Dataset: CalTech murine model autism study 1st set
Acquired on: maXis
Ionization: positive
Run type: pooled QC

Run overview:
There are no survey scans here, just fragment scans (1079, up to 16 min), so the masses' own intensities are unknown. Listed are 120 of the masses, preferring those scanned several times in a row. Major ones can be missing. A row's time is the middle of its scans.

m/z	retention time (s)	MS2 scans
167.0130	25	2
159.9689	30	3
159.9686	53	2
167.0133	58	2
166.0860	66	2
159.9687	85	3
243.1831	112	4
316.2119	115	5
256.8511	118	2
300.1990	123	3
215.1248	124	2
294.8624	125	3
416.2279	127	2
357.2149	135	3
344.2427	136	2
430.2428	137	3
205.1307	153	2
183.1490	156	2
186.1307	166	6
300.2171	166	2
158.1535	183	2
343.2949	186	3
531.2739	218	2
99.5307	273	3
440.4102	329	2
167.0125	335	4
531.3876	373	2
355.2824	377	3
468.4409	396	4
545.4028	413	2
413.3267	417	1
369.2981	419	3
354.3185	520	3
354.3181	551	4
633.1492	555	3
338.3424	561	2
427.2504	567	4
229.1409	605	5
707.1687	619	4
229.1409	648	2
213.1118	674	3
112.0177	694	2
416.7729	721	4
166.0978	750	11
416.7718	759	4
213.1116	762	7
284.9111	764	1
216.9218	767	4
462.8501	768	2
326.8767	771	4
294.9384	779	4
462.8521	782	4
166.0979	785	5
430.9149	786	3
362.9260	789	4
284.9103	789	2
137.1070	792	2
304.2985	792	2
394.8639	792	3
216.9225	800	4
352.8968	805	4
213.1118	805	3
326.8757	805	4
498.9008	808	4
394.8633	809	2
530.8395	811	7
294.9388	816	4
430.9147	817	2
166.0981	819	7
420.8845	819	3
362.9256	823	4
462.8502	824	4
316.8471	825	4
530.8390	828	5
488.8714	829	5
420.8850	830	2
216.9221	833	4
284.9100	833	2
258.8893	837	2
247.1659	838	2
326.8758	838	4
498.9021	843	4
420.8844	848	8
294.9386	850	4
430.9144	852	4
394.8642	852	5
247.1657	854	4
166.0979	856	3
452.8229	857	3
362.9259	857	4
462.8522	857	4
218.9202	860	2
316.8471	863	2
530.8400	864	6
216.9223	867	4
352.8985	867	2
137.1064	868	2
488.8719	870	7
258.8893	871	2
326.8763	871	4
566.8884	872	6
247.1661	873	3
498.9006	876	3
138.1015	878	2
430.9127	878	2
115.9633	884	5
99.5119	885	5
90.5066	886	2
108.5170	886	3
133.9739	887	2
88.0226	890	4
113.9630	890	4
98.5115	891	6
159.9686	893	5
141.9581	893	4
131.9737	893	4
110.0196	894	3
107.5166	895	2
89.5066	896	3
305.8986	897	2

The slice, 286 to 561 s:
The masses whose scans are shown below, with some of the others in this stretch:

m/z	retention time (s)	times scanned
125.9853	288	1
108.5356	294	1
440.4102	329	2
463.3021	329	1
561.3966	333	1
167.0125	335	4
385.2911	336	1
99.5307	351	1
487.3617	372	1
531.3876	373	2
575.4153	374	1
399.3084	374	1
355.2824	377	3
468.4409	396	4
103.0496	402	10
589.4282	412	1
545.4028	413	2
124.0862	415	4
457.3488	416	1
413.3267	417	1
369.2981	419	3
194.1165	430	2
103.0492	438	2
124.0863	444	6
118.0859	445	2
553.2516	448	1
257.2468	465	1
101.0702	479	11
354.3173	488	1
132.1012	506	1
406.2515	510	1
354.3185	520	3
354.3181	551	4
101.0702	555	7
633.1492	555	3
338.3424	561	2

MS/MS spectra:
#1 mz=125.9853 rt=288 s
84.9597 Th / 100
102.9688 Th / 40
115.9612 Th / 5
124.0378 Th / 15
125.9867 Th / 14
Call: Likely inorganic or metal-containing ion.

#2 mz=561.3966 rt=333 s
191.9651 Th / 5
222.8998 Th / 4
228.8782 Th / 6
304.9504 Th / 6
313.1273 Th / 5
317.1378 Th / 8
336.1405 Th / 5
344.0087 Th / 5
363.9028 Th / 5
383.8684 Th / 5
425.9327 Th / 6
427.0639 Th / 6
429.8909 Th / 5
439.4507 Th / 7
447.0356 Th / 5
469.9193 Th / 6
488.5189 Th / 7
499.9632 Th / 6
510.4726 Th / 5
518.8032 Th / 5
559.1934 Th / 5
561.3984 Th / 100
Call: Ion formula probably C28H58NaO9+. This ion alone may not settle the call.

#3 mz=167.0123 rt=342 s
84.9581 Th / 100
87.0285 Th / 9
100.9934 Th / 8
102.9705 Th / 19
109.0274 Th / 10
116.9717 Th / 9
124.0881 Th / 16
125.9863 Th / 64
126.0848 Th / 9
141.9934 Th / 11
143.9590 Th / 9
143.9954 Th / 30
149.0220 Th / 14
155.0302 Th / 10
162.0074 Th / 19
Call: Likely inorganic or metal-containing ion.

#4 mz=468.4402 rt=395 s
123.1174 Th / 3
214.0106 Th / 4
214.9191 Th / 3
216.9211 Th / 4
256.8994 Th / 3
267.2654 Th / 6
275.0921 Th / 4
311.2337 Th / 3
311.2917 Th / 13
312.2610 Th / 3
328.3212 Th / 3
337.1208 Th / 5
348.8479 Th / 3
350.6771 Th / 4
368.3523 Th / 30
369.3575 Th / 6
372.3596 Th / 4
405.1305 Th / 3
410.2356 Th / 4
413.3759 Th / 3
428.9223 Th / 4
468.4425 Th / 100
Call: Composition C29H58NO3+; not identified further.
Annotated peaks: 123.1174 C9H15+; 267.2654 C18H35O+; 311.2917 C20H39O2+; 328.3212 C20H42NO2+; 368.3523 C23H46NO2+; 372.3596 C26H46N+; 468.4425 precursor
Chance of each structure for C29H57NO3 [M+H]+: CCCCCCCCCCCCCCCCCC(=O)OCCN1C(C)(C)CC(O)CC1(C)C 11%; CCCCCCCCCCCCCCCCCCOC(=O)CN1C(C)(C)CC(O)CC1(C)C 3%; none of these 86%

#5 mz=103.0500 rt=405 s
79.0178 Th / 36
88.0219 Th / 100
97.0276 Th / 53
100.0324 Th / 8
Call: Ion formula probably C3H7N2O2+. A better scan would help confirm this. Much of the strong signal is not assigned to this ion.

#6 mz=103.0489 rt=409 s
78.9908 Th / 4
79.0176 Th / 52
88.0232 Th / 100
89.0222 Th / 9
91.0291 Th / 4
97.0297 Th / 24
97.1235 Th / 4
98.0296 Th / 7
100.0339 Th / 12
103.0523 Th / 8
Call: No formula scored well. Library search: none.

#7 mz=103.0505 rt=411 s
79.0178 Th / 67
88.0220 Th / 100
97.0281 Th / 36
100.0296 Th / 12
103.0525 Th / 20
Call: Ion formula probably C3H7N2O2+. Much of the strong signal is not assigned to this ion.

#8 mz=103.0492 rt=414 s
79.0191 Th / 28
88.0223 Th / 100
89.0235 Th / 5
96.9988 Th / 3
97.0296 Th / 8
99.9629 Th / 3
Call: Ion formula probably C3H7N2O2+. A better scan would help confirm this. Much of the strong signal is not assigned to this ion.

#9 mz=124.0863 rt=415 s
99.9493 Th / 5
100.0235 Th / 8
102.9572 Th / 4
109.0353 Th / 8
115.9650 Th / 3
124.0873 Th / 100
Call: Ion formula probably C6H10N3+. A better scan would help confirm this.

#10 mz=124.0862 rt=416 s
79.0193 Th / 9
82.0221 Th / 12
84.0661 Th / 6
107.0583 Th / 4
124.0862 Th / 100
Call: Ion formula probably C6H10N3+.

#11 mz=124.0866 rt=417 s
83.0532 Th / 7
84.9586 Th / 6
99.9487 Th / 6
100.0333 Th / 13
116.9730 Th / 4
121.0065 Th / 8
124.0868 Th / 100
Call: Ion formula probably C6H10N3+.

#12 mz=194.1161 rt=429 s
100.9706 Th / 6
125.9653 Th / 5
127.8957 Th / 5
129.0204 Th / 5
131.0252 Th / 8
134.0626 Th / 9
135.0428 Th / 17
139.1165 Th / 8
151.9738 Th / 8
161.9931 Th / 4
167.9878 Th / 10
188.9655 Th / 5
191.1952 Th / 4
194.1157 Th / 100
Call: Ion formula probably C11H16NO2+. A better scan would help confirm this.

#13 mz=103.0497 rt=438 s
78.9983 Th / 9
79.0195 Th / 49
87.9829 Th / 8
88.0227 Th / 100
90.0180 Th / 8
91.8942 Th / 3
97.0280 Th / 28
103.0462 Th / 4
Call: Ion formula probably C3H7N2O2+. A better scan would help confirm this. Much of the strong signal is not assigned to this ion.

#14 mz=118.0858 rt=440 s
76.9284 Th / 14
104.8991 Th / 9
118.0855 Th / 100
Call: Composition C5H12NO2+; not identified further. A better scan would help confirm this.

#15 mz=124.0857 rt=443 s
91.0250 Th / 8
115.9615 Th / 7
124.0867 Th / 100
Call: Ion formula probably C6H10N3+. A better scan would help confirm this.

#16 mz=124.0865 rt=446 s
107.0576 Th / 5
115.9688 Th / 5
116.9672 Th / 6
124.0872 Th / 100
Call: Likely formula C6H9N3 ([M+H]+, ion C6H10N3+).

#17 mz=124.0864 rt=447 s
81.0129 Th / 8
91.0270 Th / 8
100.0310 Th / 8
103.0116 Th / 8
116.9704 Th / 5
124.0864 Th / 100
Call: Ion formula probably C6H10N3+. A better scan would help confirm this.

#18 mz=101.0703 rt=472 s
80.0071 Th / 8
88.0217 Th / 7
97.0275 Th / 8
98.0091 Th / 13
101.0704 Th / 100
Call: Ion formula probably C4H9N2O+. A better scan would help confirm this.

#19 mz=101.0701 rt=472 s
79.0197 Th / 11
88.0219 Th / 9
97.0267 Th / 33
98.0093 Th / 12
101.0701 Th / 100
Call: Ion formula probably C4H9N2O+. A better scan would help confirm this.

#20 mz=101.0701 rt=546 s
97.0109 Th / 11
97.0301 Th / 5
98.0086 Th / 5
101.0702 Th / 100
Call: Ion formula probably C4H9N2O+. A better scan would help confirm this.

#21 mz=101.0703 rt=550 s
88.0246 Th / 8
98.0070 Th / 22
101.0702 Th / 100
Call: Composition C4H9N2O+; not identified further. A better scan would help confirm this.

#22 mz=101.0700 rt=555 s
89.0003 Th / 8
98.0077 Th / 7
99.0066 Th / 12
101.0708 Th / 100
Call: Ion formula probably C4H9N2O+. A better scan would help confirm this.

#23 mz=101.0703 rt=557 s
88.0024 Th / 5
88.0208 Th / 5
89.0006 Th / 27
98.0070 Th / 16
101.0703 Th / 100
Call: Ion formula probably C4H9N2O+. A better scan would help confirm this.

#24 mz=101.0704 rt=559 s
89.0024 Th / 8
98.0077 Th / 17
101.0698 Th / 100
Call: Ion formula probably C4H9N2O+. A better scan would help confirm this.

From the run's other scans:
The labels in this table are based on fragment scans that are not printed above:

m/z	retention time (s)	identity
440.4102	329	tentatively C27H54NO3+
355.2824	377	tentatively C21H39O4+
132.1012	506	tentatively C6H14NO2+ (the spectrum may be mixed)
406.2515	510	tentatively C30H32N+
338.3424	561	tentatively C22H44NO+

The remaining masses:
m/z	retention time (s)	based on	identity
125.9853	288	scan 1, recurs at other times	probably an inorganic or metal-containing ion (perhaps background, or a peak's tail)
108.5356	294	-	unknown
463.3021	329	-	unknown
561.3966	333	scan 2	tentatively C28H58NaO9+
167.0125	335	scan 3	probably an inorganic or metal-containing ion
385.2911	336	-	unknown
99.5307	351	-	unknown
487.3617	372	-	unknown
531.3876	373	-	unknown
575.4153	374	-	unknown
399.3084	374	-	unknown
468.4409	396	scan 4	C29H58NO3+
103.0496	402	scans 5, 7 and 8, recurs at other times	tentatively C3H7N2O2+ (the spectrum may be mixed) (perhaps background, or a peak's tail)
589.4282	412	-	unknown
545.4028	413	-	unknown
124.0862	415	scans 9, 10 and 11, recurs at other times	tentatively C6H10N3+ (perhaps background, or a peak's tail)
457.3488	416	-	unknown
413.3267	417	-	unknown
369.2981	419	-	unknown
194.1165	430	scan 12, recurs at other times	tentatively C11H16NO2+ (perhaps background, or a peak's tail)
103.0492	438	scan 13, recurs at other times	tentatively C3H7N2O2+ (the spectrum may be mixed) (perhaps background, or a peak's tail)
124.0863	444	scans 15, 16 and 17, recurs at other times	probably C6H9N3 [M+H]+ (perhaps background, or a peak's tail)
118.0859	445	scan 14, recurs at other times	probably C5H12NO2+ (perhaps background, or a peak's tail)
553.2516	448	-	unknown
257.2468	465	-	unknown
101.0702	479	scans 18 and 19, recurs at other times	tentatively C4H9N2O+ (perhaps background, or a peak's tail)
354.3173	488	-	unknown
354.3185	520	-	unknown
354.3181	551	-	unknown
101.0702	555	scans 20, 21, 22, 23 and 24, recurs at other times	tentatively C4H9N2O+ (perhaps background, or a peak's tail)
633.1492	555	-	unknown